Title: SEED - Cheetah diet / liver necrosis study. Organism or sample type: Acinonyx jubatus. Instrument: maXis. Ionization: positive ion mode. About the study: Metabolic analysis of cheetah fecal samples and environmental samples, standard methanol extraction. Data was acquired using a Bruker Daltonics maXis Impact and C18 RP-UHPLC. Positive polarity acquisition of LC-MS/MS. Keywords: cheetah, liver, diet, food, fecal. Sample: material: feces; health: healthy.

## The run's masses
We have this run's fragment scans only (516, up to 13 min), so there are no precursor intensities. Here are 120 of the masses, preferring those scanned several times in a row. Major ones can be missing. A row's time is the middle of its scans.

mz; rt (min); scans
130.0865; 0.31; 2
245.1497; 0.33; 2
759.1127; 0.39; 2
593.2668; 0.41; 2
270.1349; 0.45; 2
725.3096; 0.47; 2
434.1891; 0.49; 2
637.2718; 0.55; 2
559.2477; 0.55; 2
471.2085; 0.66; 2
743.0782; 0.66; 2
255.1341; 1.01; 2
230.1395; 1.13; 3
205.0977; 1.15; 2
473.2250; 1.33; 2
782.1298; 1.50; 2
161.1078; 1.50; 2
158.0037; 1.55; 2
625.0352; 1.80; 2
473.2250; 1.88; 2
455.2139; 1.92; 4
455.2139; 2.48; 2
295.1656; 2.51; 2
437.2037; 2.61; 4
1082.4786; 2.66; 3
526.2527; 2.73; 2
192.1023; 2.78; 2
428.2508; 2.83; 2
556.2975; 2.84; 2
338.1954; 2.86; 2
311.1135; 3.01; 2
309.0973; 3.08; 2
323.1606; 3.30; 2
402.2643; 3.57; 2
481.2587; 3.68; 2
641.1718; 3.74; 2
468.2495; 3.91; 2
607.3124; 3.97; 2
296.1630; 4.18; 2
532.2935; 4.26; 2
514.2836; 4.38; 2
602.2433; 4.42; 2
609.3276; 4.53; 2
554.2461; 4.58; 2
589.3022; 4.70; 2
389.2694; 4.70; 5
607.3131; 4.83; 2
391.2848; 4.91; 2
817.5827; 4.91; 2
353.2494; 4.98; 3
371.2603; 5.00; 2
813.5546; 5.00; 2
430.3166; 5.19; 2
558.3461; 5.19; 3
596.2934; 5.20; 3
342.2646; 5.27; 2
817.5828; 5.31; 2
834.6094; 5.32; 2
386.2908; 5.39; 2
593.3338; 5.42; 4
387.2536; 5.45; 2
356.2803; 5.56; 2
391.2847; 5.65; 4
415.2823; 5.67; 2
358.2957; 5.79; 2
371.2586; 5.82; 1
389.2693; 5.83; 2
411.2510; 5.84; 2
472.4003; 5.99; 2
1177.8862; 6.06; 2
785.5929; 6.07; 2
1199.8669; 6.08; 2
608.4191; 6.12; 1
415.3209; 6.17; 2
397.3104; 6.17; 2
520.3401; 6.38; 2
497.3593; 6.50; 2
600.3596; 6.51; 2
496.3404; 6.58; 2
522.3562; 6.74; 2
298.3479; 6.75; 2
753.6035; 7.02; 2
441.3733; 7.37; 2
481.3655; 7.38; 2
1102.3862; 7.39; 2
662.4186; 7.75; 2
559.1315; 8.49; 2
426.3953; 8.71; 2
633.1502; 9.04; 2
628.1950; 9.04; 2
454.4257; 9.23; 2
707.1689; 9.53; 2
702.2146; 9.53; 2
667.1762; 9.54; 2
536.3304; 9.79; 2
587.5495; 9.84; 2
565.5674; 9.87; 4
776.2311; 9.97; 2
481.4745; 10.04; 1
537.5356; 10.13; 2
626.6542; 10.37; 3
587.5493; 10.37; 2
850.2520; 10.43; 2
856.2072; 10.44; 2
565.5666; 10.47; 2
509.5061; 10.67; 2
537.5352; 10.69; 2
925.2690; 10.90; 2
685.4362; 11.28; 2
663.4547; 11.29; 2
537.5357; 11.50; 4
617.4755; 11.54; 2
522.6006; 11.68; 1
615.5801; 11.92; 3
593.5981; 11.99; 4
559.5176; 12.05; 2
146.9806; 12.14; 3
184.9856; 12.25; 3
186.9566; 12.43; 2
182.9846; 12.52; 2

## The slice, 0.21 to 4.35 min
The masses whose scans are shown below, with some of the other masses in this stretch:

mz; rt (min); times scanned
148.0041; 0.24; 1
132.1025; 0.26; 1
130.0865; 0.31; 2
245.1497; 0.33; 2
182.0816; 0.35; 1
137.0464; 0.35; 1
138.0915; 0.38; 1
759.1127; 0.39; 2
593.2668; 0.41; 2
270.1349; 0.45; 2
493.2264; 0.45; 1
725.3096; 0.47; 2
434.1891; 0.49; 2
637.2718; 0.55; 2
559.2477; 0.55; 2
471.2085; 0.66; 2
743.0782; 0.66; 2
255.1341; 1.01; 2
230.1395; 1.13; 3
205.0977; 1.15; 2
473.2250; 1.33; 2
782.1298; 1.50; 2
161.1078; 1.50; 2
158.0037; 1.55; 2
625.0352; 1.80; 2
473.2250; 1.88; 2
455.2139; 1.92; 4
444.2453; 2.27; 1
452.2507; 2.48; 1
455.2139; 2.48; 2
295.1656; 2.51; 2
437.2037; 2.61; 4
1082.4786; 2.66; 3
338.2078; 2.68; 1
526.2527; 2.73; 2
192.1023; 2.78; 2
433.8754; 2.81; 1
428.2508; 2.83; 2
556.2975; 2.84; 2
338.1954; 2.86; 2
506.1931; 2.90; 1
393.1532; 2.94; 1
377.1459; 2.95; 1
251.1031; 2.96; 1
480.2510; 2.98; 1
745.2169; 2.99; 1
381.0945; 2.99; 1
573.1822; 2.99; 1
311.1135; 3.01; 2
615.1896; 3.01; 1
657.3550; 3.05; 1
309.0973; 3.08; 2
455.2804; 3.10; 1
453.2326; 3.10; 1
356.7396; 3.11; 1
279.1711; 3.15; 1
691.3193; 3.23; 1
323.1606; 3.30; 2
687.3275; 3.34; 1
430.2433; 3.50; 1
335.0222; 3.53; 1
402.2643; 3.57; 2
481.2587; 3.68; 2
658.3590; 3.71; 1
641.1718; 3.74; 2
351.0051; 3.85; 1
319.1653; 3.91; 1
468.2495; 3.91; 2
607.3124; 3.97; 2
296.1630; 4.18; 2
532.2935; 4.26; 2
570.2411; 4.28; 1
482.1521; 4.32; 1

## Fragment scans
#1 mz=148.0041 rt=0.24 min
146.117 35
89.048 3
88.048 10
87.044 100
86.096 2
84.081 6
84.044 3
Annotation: No annotation.

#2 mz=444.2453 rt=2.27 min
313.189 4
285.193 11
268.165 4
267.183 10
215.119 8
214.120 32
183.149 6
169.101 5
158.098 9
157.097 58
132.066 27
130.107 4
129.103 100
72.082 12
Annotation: Fragment formulas: 157.097 C7H13N2O2+, 129.103 C6H13N2O+. Likely formula C19H33N5O7 ([M+H]+, ion C19H34N5O7+). Class: Carboxylic acids and derivatives.
Candidates for C19H33N5O7 [M+H]+, with the chance of each:
- CC(C)C(NC(=O)CN)C(=O)NCC(=O)NC(C(=O)N1CC(O)CC1C(=O)O)C(C)C (in silico) 18%
- other 82%

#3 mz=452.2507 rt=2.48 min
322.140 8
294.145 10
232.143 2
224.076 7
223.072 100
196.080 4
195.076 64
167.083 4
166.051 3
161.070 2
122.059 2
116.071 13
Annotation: Tentative composition C21H34N5O6+. Another ion of the same compound would help confirm this.

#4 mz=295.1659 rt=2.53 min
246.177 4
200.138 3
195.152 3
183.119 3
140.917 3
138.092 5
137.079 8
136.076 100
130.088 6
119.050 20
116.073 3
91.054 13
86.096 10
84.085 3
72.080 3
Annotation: Putatively H-Tyr-Leu-OH (C15H22N2O4, [M+H]+): CC(C)CC(NC(=O)C(N)Cc1ccc(O)cc1)C(=O)O Alternative with the same formula: H-Tyr-Ile-OH (CCC(C)C(NC(=O)C(N)Cc1ccc(O)cc1)C(=O)O).

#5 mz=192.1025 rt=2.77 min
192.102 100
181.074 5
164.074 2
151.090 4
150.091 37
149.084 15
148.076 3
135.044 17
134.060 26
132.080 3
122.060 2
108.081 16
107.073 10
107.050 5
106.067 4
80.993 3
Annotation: Composition C11H14NO2+; not identified further.

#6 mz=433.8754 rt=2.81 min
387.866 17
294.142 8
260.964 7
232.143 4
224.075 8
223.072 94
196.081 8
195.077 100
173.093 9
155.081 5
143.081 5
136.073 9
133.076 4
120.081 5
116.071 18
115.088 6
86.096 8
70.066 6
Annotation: Low-mass fragments fit 143.081 C6H11N2O2+, 116.071 C5H10NO2+, 86.096 C5H12N+.

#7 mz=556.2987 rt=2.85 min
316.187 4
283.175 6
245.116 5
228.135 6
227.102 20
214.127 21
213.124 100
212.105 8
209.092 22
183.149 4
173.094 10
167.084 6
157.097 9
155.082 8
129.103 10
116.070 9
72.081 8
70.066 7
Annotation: Likely formula C25H41N5O9 ([M+H]+, ion C25H42N5O9+).
Candidates for C25H41N5O9 [M+H]+, with the chance of each:
- CC(=O)NC(C(=O)NC(C(=O)NC(C(=O)N1CCCC1C(=O)N1CCCC1C(=O)O)C(C)C)C(C)O)C(C)O (in silico) 21%
- other 79%

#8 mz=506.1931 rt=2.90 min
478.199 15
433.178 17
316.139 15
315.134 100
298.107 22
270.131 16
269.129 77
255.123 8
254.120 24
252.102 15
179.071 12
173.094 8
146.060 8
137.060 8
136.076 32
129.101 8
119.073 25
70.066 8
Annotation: Likely formula C27H27N3O7 ([M+H]+, ion C27H28N3O7+).
Candidates for C27H27N3O7 [M+H]+, with the chance of each:
- NC1Cc2ccc(O)c(c2)Oc2ccc(cc2)CC(C(=O)O)NC(=O)C(Cc2ccc(O)cc2)NC1=O (in silico) 14%
- NC1Cc2ccc(cc2)Oc2cc(ccc2O)CC(C(=O)O)N=C(O)C(Cc2ccc(O)cc2)N=C1O (in silico) 3%
- other 83%

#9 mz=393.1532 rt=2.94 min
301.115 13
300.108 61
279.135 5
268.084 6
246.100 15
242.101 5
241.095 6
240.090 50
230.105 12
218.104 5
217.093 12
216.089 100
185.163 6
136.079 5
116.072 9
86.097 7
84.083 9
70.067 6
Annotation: [M+H]+ of C16H20N6O6; best candidate, uncertain: COC(=O)NC(C(=O)OC)C(O)Cc1c(C)nc2n(C)c3nc[nH]c3c(=O)n12. Class: Carboxylic acids and derivatives.
Candidates for C16H20N6O6 [M+H]+, with the chance of each:
- COC(=O)NC(C(=O)OC)C(O)Cc1c(C)nc2n(C)c3nc[nH]c3c(=O)n12 64%
- COC(=O)NC(CC(O)c1c(C)nc2n(C)c3nc[nH]c3c(=O)n12)C(=O)OC (in silico) 3%
- other 33%

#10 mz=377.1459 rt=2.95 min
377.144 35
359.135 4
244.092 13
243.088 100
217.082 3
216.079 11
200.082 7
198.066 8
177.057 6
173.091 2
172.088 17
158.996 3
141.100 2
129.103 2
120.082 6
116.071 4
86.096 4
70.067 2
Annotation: C17H20N4O6, [M+H]+: Riboflavin or an isomer (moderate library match). Cc1cc2nc3c(=O)[nH]c(=O)nc-3n(CC(O)C(O)C(O)CO)c2cc1C

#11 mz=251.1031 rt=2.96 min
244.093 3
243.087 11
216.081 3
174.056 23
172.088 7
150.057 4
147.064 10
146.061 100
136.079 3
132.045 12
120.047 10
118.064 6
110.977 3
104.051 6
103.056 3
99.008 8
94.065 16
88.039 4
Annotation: Likely formula C12H14N2O4 ([M+H]+, ion C12H15N2O4+). A better scan would help confirm this.
Candidates for C12H14N2O4 [M+H]+, with the chance of each:
- 2-acetamido-4-(2-aminophenyl)-4-oxobutanoic acid, CC(=O)NC(CC(=O)c1ccccc1N)C(=O)O 16%
- 4-(2-acetamidophenyl)-2-amino-4-oxobutanoic acid, CC(=O)Nc1ccccc1C(=O)CC(N)C(=O)O 3%
- other 81%

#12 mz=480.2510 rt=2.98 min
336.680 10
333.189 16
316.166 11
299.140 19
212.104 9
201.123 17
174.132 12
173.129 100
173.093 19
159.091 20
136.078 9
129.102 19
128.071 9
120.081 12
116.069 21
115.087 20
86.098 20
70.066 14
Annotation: Low-mass fragments fit 129.102 C6H13N2O+, 128.071 C6H10NO2+, 120.081 C8H10N+, 115.087 C5H11N2O+, 70.066 C4H8N+.

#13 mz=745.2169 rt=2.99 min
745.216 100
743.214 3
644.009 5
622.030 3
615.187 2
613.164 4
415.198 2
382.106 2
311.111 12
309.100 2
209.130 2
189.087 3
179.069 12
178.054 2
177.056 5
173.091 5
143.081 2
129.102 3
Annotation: Low-mass fragments fit 143.081 C6H11N2O2+, 129.102 C6H13N2O+.

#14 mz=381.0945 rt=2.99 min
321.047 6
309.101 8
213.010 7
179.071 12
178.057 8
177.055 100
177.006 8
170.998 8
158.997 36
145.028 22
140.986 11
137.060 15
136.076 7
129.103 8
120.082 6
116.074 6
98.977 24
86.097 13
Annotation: Low-mass fragments fit 129.103 C6H13N2O+, 86.097 C5H12N+.

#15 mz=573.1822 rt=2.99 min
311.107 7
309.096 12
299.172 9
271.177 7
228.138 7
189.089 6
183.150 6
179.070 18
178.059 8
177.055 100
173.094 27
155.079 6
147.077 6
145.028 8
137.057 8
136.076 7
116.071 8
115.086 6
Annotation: Tentative composition C25H33O15+. A better scan would help confirm this.

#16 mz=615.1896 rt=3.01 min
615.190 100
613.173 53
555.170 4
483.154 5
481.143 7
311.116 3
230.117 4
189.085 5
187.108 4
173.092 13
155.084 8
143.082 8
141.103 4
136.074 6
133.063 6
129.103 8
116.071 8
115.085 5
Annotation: Low-mass fragments fit 173.092 C7H13N2O3+, 141.103 C7H13N2O+, 129.103 C6H13N2O+, 116.071 C5H10NO2+.

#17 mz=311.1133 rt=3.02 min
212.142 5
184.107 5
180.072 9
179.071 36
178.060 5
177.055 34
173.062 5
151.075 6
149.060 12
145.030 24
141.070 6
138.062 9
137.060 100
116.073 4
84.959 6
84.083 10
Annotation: Precursor loses C5H8O4 to 179.071, C6H10O5 to 149.060. Low-mass fragments fit 141.070 C11H9+.

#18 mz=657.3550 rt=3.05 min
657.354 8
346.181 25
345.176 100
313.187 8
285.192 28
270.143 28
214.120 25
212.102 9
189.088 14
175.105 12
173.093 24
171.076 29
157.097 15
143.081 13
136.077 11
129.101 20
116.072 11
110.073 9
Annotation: Low-mass fragments fit 171.076 C7H11N2O3+, 143.081 C6H11N2O2+.

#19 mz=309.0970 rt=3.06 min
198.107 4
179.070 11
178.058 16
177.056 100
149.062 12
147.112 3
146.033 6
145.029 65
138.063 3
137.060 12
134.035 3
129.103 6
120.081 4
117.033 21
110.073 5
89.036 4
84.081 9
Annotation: Precursor loses C5H8O4 to 177.056. Low-mass fragments fit 129.103 C6H13N2O+, 84.081 C5H10N+.

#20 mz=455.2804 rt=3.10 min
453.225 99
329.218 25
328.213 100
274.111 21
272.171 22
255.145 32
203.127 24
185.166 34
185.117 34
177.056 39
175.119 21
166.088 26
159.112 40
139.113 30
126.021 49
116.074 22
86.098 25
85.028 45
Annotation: Low-mass fragments fit 139.113 C9H15O+, 85.028 C4H5O2+.

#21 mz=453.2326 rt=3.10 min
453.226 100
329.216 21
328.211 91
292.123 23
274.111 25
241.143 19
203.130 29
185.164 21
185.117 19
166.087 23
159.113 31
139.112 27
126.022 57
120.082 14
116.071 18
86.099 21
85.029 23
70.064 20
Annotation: Low-mass fragments fit 166.087 C9H12NO2+, 159.113 C7H15N2O2+, 139.112 C9H15O+, 116.071 C5H10NO2+, 85.029 C4H5O2+.

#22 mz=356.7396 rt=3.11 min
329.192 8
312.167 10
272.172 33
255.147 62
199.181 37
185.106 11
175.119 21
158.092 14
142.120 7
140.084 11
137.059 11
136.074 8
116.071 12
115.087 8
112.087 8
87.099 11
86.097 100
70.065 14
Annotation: Low-mass fragments fit 116.071 C5H10NO2+, 115.087 C5H11N2O+, 112.087 C5H10N3+, 86.097 C5H12N+, 70.065 C4H8N+.

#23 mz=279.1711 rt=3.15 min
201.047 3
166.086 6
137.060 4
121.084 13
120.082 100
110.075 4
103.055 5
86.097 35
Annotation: [M+H]+ of C15H22N2O3; a weak lead is H-Phe-Leu-OH, CC(C)CC(NC(=O)C(N)Cc1ccccc1)C(=O)O or something close to it.

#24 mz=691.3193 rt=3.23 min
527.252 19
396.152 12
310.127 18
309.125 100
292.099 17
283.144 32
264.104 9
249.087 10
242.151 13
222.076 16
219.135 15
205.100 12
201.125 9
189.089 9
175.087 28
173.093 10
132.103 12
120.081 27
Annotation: Tentative composition C33H47N4O12+. A better scan would help confirm this.

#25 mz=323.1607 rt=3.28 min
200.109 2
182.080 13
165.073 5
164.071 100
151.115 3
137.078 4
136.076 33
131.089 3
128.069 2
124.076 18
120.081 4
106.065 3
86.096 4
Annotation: Fragments: 164.071 C9H10NO2+, 136.076 C8H10NO+, 124.076 C7H10NO+. Tentative composition C16H23N2O5+.

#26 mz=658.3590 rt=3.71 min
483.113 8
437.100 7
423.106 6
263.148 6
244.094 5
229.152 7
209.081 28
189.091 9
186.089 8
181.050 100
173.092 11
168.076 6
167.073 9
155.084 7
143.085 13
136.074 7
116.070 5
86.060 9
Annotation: Low-mass fragments fit 173.092 C7H13N2O3+, 143.085 C11H11+, 86.060 C4H8NO+.

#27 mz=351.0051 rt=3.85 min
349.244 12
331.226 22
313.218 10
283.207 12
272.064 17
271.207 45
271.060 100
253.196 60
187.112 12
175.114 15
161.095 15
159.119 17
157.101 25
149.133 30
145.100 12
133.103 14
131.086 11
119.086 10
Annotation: Low-mass fragments fit 149.133 C11H17+, 131.086 C10H11+, 119.086 C9H11+.

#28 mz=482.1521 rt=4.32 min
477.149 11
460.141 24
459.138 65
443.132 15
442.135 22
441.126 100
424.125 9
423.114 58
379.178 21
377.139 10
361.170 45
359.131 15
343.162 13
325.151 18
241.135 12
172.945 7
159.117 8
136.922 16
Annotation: Low-mass fragments fit 159.117 C12H15+.

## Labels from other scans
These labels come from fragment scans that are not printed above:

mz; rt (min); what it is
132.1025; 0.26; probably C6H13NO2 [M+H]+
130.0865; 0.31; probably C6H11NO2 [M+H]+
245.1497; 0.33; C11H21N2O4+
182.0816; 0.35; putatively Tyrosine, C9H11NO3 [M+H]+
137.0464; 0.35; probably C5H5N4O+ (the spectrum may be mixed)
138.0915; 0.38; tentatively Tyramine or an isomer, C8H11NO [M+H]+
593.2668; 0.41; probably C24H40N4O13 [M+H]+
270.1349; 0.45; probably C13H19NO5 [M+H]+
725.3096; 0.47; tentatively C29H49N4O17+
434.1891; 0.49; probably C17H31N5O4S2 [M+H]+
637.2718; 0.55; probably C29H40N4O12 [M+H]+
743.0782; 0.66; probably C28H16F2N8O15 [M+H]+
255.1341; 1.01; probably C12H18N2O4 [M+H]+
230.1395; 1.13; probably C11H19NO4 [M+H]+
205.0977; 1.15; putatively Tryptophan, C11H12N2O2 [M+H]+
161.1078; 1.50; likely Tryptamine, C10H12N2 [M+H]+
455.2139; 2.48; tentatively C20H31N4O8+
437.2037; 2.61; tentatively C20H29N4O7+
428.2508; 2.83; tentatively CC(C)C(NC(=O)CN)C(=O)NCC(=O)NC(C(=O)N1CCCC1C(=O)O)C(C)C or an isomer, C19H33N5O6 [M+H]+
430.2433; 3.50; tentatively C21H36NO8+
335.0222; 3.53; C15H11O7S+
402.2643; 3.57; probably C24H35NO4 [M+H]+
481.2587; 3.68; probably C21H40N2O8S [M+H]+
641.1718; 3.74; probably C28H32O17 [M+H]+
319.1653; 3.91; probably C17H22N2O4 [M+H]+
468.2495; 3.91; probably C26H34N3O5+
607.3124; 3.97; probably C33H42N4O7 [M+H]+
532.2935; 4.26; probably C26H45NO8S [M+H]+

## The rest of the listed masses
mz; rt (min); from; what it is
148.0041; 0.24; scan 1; unlabelled
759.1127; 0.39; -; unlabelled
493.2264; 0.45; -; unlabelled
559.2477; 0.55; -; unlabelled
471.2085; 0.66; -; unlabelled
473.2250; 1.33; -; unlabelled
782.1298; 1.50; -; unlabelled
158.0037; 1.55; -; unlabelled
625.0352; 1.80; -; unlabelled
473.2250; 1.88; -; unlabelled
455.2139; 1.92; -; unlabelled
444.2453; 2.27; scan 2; probably C19H33N5O7 [M+H]+
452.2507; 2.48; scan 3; tentatively C21H34N5O6+
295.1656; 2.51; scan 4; putatively H-Tyr-Leu-OH or an isomer, C15H22N2O4 [M+H]+
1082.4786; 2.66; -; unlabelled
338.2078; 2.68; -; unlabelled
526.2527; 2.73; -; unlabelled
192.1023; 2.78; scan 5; C11H14NO2+
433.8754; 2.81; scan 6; unlabelled
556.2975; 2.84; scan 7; probably C25H41N5O9 [M+H]+
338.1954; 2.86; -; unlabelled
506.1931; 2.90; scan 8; probably C27H27N3O7 [M+H]+
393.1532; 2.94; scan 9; tentatively COC(=O)NC(C(=O)OC)C(O)Cc1c(C)nc2n(C)c3nc[nH]c3c(=O)n12, C16H20N6O6 [M+H]+
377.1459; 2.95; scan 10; tentatively Riboflavin or an isomer, C17H20N4O6 [M+H]+
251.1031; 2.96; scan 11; probably C12H14N2O4 [M+H]+
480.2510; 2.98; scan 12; unlabelled
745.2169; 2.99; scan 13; unlabelled
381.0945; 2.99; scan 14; unlabelled
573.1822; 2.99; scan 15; tentatively C25H33O15+
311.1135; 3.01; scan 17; unlabelled
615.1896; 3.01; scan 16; unlabelled
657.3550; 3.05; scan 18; unlabelled
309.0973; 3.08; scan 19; unlabelled
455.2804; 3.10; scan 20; unlabelled
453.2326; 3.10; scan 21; unlabelled
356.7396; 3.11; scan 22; unlabelled
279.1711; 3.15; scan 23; tentatively H-Phe-Leu-OH or an isomer, C15H22N2O3 [M+H]+
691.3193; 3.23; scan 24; tentatively C33H47N4O12+
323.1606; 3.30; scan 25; tentatively C16H23N2O5+
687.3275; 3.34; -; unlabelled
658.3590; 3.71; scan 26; unlabelled
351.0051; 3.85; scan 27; unlabelled
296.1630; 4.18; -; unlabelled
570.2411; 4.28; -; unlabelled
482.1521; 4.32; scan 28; unlabelled